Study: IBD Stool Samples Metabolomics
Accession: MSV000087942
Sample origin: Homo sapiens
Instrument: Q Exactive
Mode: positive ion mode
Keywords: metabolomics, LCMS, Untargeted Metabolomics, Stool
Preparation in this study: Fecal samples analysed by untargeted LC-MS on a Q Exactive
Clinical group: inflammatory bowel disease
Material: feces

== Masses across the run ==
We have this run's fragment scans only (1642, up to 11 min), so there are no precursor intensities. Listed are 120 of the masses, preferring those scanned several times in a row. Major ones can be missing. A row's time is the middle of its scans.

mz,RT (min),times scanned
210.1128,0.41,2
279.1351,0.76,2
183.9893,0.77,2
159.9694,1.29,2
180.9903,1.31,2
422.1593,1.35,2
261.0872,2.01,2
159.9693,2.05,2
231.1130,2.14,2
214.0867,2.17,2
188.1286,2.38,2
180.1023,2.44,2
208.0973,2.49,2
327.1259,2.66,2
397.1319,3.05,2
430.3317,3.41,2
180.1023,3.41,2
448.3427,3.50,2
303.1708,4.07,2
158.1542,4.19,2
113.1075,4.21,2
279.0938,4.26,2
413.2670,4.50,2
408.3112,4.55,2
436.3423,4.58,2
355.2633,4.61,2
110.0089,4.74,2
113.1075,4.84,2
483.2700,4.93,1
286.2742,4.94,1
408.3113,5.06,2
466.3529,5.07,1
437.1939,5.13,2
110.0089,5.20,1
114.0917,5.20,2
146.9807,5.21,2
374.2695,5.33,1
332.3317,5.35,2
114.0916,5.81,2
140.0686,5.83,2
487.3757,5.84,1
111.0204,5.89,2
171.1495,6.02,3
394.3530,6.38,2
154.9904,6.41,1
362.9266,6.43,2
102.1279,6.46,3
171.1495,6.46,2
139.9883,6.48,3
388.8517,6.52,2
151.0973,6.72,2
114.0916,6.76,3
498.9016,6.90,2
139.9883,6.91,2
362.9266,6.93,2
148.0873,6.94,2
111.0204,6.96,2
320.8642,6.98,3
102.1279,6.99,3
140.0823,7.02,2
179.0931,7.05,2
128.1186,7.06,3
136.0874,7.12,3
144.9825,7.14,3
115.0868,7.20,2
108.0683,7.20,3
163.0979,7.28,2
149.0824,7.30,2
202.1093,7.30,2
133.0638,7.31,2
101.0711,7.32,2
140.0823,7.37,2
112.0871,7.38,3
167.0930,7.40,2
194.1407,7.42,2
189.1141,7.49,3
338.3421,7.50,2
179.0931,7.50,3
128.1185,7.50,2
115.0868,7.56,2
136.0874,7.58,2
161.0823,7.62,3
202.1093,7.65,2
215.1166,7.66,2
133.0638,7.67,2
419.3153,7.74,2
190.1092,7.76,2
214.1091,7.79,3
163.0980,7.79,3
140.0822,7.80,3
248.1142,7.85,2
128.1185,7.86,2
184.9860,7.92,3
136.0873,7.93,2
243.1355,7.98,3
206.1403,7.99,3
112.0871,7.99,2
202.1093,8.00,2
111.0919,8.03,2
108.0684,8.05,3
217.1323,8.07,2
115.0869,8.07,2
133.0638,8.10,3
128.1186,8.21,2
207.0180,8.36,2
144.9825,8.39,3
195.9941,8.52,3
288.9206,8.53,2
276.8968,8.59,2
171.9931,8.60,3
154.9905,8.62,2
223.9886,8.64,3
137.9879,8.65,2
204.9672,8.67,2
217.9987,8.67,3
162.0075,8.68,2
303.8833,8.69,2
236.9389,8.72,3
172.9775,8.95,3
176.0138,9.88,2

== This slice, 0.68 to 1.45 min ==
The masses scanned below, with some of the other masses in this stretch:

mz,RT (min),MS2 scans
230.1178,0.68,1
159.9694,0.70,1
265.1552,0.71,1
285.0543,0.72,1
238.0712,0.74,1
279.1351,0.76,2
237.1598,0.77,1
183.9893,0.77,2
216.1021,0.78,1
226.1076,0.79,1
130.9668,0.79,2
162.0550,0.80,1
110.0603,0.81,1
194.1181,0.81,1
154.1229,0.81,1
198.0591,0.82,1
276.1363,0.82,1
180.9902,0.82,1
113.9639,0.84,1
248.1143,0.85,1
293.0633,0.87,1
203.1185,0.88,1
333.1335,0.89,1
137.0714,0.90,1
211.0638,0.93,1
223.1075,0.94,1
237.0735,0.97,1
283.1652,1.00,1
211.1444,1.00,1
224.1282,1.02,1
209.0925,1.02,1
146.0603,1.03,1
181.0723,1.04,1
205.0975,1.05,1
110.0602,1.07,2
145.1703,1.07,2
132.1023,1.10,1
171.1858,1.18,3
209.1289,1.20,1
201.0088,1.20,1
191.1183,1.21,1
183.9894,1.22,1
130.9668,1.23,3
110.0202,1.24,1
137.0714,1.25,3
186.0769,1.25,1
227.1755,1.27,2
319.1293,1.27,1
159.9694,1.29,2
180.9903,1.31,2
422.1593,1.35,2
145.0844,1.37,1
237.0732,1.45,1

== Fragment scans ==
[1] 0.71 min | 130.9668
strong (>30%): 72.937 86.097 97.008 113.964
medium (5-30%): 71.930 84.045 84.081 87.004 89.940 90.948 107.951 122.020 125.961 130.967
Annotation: Likely iron adduct ion: FeC2H5NO2+. (p = 0.97)

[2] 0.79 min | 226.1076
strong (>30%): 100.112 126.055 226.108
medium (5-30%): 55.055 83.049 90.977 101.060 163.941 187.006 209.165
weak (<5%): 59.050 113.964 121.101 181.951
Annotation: Ion C11H16NO4+, likely [M+H]+ of C11H15NO4; structure open. (p = 0.74).
Annotated peaks: 226.108 C11H16NO4+ precursor; 126.055 C6H8NO2+ loss of C5H8O2; 121.101 C9H13+ loss of C2H3NO4; 101.060 C5H9O2+ loss of C6H7NO2; 83.049 C5H7O+ loss of C6H9NO3; 59.050 C3H7O+ loss of C8H9NO3; 55.055 C4H7+ loss of C7H9NO4

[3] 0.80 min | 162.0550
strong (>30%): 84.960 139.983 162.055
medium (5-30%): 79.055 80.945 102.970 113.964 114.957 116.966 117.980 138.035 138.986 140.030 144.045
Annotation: Likely magnesium adduct ion: MgC3H12N3OS+. (p = 0.56)

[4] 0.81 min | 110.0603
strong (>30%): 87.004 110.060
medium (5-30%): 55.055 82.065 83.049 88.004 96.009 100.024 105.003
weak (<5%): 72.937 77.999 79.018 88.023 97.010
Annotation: Ion formula probably C6H8NO+. A better scan would help confirm this. Much of the strong signal is not assigned to this ion.

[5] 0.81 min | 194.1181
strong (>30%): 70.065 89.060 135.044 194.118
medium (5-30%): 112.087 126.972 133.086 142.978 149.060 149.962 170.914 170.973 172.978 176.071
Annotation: Ion formula probably C11H16NO2+. A better scan would help confirm this. (p = 0.83).
Annotated peaks: 194.118 C11H16NO2+ precursor; 149.060 C9H9O2+ loss of C2H7N; 135.044 C8H7O2+ loss of C3H9N; 70.065 C4H8N+ loss of C7H8O2

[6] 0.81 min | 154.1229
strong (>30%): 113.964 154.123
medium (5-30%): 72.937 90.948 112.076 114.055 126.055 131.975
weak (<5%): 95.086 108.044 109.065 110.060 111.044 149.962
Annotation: Ion formula probably C9H16NO+. A better scan would help confirm this.

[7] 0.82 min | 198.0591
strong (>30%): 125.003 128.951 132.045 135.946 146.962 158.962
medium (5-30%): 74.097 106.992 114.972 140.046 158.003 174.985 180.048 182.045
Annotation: Losses from the precursor: H2O to 180.048. No confident formula. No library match.

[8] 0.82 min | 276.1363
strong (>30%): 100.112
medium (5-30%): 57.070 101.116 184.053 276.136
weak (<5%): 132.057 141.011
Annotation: Tentative formulas, best first: C12H23NO4P+ 0.78. If C12H23NO4P+: peaks explained: 100.112 C6H14N+, 57.070 C4H9+. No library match.

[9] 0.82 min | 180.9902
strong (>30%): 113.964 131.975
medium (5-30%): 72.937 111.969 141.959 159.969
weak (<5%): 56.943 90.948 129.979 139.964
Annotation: Likely inorganic or metal-containing ion. (p = 0.80)

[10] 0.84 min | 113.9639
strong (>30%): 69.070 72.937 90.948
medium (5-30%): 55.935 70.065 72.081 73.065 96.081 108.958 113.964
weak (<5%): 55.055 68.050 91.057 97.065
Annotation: Likely iron adduct ion: FeC2H4NO+. A better scan would help confirm this. (p = 0.95)

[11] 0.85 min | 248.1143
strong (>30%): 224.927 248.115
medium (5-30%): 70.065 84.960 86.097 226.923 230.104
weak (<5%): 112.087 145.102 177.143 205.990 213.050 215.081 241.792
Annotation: Ion formula probably C11H14N5O2+. A better scan would help confirm this.

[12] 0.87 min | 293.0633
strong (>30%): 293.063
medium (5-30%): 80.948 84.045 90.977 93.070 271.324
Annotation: Composition C12H14NaO7+; not identified further. This ion alone may not settle the call.

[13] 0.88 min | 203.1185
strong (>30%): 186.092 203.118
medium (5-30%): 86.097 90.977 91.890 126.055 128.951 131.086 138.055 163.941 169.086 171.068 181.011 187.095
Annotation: Losses from the precursor: NH3 to 186.092. Tentative formulas, best first: C12H15N2O+ 0.91. The first would be C12H14N2O as [M+H]+. If C12H15N2O+: peaks explained: 186.092 C12H12NO+, 131.086 C10H11+. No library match.

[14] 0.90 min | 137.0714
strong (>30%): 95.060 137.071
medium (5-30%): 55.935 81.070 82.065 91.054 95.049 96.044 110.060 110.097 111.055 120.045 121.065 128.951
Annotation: Ion formula probably C7H9N2O+. A better scan would help confirm this. (p = 0.89).
Annotated peaks: 137.071 C7H9N2O+ precursor; 120.045 C7H6NO+ loss of NH3; 111.055 C5H7N2O+ loss of C2H2; 110.060 C6H8NO+ loss of HCN; 96.044 C5H6NO+ loss of C2H3N; 95.060 C5H7N2+ loss of C2H2O; 95.049 C6H7O+ loss of CH2N2; 82.065 C5H8N+ loss of C2HNO; 81.070 C6H9+ loss of CN2O

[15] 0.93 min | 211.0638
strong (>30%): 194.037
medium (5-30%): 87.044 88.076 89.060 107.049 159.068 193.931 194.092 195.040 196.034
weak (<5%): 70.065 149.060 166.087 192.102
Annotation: Losses from the precursor: NH3 to 194.037. Tentative formulas, best first: C10H12ClN2O+ 0.63. The first would be C10H11ClN2O as [M+H]+. If C10H12ClN2O+: fragments: 194.037 C10H9ClNO+, 107.049 C7H7O+, 88.076 C4H10NO+, 70.065 C4H8N+. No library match.

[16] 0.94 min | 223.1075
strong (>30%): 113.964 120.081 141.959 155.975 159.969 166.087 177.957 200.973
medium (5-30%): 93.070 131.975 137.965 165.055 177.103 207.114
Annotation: [M+H]+ of C11H14N2O3; probably Glycyl-phenylalanine, NCC(=O)NC(Cc1ccccc1)C(=O)O or a near isomer.

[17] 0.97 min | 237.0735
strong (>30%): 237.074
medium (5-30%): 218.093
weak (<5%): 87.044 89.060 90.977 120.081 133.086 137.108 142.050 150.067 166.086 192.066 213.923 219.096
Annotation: Low-mass fragments fit 142.050 C6H8NO3+, 133.086 C6H13O3+, 89.060 C4H9O2+, 87.044 C4H7O2+. No confident formula. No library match.

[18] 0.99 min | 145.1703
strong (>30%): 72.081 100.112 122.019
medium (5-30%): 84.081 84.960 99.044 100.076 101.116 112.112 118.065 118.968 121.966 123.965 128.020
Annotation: Ion C8H21N2+, likely [M+H]+ of C8H20N2; structure open.

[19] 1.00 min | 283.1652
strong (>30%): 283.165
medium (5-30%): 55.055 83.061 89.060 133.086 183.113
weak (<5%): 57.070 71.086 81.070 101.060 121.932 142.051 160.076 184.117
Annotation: Ion formula probably C14H23N2O4+. This ion alone may not settle the call. (p = 0.64).
Annotated peaks: 283.165 C14H23N2O4+ precursor; 183.113 C9H15N2O2+ loss of C5H8O2; 142.051 C6H8NO3+ loss of C8H15NO; 101.060 C5H9O2+ loss of C9H14N2O2; 83.061 C4H7N2+; 81.070 C6H9+; 71.086 C5H11+; 57.070 C4H9+; 55.055 C4H7+

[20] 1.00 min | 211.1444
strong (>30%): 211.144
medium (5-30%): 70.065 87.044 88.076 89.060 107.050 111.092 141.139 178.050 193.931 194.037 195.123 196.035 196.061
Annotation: Ion formula probably C11H19N2O2+. A better scan would help confirm this. (p = 0.81).
Annotated peaks: 211.144 C11H19N2O2+ precursor; 141.139 C8H17N2+ loss of C3H2O2; 111.092 C6H11N2+ loss of C5H8O2; 107.050 C7H7O+ loss of C4H12N2O; 88.076 C4H10NO+ loss of C7H9NO; 87.044 C4H7O2+ loss of C7H12N2; 70.065 C4H8N+ loss of C7H11NO2

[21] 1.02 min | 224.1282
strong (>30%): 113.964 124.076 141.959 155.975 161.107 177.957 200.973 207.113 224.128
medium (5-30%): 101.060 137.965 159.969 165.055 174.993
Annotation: Composition C12H18NO3+; not identified further. A better scan would help confirm this. Much of the strong signal is not assigned to this ion.

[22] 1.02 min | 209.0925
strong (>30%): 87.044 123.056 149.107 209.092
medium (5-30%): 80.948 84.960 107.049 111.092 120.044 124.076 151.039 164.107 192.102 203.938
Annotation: Ion C10H13N2O3+, likely [M+H]+ of C10H12N2O3; structure open. (p = 0.84).
Ranked candidates for C10H12N2O3 [M+H]+: Allobarbital, C=CCC1(CC=C)C(=O)NC(=O)NC1=O: 40%; not listed: 60%
Annotated peaks: 209.092 C10H13N2O3+ precursor; 151.039 C8H7O3+ loss of C2H6N2; 124.076 C7H10NO+ loss of C3H3NO2; 123.056 C6H7N2O+ loss of C4H6O2; 120.044 C7H6NO+ loss of C3H7NO2; 111.092 C6H11N2+ loss of C4H2O3; 107.049 C7H7O+ loss of C3H6N2O2; 87.044 C4H7O2+ loss of C6H6N2O

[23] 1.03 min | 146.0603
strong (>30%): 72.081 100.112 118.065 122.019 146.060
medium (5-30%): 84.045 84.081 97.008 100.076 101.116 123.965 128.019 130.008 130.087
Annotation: Composition C9H8NO+; not identified further. A better scan would help confirm this. Much of the strong signal is not assigned to this ion.

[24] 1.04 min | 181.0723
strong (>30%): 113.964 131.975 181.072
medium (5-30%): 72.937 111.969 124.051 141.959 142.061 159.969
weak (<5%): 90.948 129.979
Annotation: Composition C7H9N4O2+; not identified further. Much of the strong signal is not assigned to this ion.

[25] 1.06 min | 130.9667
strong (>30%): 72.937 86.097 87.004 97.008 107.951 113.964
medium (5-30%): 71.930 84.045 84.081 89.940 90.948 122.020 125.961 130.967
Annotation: Likely iron adduct ion: FeC2H5NO2+. (p = 0.97)

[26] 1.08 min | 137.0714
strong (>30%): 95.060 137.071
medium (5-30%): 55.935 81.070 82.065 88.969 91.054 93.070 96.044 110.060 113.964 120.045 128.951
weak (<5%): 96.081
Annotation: Composition C7H9N2O+; not identified further. (p = 0.91).
Annotated peaks: 137.071 C7H9N2O+ precursor; 120.045 C7H6NO+ loss of NH3; 110.060 C6H8NO+ loss of HCN; 96.044 C5H6NO+ loss of C2H3N; 95.060 C5H7N2+ loss of C2H2O; 82.065 C5H8N+ loss of C2HNO; 81.070 C6H9+ loss of CN2O

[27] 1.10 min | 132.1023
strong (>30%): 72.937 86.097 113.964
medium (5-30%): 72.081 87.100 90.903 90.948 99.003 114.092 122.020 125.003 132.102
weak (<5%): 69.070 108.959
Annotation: Ion C6H14NO2+, likely [M+H]+ of C6H13NO2; structure open. Much of the strong signal is not assigned to this ion.

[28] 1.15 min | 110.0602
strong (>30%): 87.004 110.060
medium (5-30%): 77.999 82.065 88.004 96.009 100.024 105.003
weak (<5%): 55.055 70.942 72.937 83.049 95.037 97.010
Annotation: Composition C6H8NO+; not identified further. A better scan would help confirm this. Much of the strong signal is not assigned to this ion.

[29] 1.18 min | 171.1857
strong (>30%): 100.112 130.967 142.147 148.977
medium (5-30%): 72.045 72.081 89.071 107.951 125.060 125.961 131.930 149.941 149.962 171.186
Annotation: Composition C10H23N2+; not identified further. A better scan would help confirm this. Much of the strong signal is not assigned to this ion.

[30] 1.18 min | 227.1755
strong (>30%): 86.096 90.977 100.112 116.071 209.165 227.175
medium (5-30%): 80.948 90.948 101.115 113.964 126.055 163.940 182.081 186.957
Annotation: Ion formula probably C12H23N2O2+. (p = 0.81).
Ranked candidates for C12H22N2O2 [M+H]+: 1,8-diazacyclotetradecane-2,7-dione, O=C1CCCCC(=O)NCCCCCCN1: 22%; not listed: 78%
Annotated peaks: 227.175 C12H23N2O2+ precursor; 209.165 C12H21N2O+ loss of H2O; 126.055 C6H8NO2+ loss of C6H15N; 116.071 C5H10NO2+ loss of C7H13N; 100.112 C6H14N+ loss of C6H9NO2; 86.096 C5H12N+ loss of C7H11NO2

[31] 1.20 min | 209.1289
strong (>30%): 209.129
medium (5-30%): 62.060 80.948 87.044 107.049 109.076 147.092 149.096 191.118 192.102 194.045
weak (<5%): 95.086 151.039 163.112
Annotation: Ion formula probably C11H17N2O2+. (p = 0.86).
Annotated peaks: 209.129 C11H17N2O2+ precursor; 192.102 C11H14NO2+ loss of NH3; 191.118 C11H15N2O+ loss of H2O; 149.096 C10H13O+ loss of CH4N2O; 147.092 C9H11N2+ loss of C2H6O2; 109.076 C6H9N2+ loss of C5H8O2; 107.049 C7H7O+ loss of C4H10N2O; 95.086 C7H11+ loss of C4H6N2O2; 87.044 C4H7O2+ loss of C7H10N2; 62.060 C2H8NO+ loss of C9H9NO

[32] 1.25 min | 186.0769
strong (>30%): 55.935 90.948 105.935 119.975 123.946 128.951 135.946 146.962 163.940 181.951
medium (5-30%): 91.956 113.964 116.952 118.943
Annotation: Likely inorganic or metal-containing ion. (p = 0.80)

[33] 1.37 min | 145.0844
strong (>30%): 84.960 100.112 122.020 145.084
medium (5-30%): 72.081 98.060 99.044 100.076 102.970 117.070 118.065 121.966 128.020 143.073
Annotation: Low-mass fragments fit 100.076 C5H10NO+, 99.044 C5H7O2+, 98.060 C5H8NO+, 72.081 C4H10N+. No confident formula. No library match.

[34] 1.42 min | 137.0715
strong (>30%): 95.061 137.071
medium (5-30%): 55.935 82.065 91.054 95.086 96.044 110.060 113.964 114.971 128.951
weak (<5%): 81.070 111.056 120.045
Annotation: Composition C7H9N2O+; not identified further. (p = 0.91).
Annotated peaks: 137.071 C7H9N2O+ precursor; 120.045 C7H6NO+ loss of NH3; 111.056 C5H7N2O+ loss of C2H2; 110.060 C6H8NO+ loss of HCN; 96.044 C5H6NO+ loss of C2H3N; 95.061 C5H7N2+ loss of C2H2O; 82.065 C5H8N+ loss of C2HNO; 81.070 C6H9+ loss of CN2O

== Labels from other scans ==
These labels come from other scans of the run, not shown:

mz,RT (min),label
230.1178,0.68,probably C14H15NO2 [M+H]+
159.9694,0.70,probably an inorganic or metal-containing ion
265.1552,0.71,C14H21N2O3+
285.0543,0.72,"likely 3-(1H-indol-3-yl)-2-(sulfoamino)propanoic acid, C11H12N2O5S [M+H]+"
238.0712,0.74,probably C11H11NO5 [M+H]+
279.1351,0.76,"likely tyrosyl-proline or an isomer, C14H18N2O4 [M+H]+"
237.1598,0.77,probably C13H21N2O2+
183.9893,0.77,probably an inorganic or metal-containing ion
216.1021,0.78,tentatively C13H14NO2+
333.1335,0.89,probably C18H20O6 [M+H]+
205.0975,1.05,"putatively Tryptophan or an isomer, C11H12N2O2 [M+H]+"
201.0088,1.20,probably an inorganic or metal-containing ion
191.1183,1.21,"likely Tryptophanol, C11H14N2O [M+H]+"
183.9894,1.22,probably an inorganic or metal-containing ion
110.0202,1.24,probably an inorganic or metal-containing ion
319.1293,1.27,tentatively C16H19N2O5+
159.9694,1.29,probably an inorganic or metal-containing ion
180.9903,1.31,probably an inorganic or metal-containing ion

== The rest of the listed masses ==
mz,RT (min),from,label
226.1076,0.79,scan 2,probably C11H15NO4 [M+H]+
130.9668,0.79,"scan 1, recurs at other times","probably an iron adduct ion (perhaps background, or a peak's tail)"
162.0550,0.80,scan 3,probably a magnesium adduct ion
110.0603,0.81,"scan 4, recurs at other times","tentatively C6H8NO+ (the spectrum may be mixed) (perhaps background, or a peak's tail)"
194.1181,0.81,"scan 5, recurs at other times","tentatively C11H16NO2+ (perhaps background, or a peak's tail)"
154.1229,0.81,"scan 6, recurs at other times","tentatively C9H16NO+ (perhaps background, or a peak's tail)"
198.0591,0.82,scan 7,unlabelled
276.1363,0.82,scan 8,unlabelled
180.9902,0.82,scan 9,probably an inorganic or metal-containing ion
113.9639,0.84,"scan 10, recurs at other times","probably an iron adduct ion (perhaps background, or a peak's tail)"
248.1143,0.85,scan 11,tentatively C11H14N5O2+
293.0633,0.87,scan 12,probably C12H14NaO7+
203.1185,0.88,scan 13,unlabelled
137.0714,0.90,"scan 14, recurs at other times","tentatively C7H9N2O+ (perhaps background, or a peak's tail)"
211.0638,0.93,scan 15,unlabelled
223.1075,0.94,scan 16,"likely Glycyl-phenylalanine or an isomer, C11H14N2O3 [M+H]+"
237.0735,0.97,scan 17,unlabelled
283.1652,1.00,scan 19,tentatively C14H23N2O4+
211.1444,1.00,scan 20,tentatively C11H19N2O2+
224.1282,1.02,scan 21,probably C12H18NO3+ (the spectrum may be mixed)
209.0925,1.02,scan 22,probably C10H12N2O3 [M+H]+
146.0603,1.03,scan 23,probably C9H8NO+ (the spectrum may be mixed)
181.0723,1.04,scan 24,probably C7H9N4O2+ (the spectrum may be mixed)
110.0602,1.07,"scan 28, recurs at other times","probably C6H8NO+ (the spectrum may be mixed) (perhaps background, or a peak's tail)"
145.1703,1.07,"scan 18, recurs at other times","probably C8H20N2 [M+H]+ (perhaps background, or a peak's tail)"
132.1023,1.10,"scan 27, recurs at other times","probably C6H13NO2 [M+H]+ (the spectrum may be mixed) (perhaps background, or a peak's tail)"
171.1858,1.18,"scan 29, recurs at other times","probably C10H23N2+ (the spectrum may be mixed) (perhaps background, or a peak's tail)"
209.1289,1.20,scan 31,tentatively C11H17N2O2+
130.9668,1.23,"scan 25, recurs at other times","probably an iron adduct ion (perhaps background, or a peak's tail)"
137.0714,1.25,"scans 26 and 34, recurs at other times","C7H9N2O+ (perhaps background, or a peak's tail)"
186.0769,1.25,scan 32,probably an inorganic or metal-containing ion
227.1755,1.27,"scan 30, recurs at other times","tentatively C12H23N2O2+ (perhaps background, or a peak's tail)"
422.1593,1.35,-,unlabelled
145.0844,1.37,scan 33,unlabelled
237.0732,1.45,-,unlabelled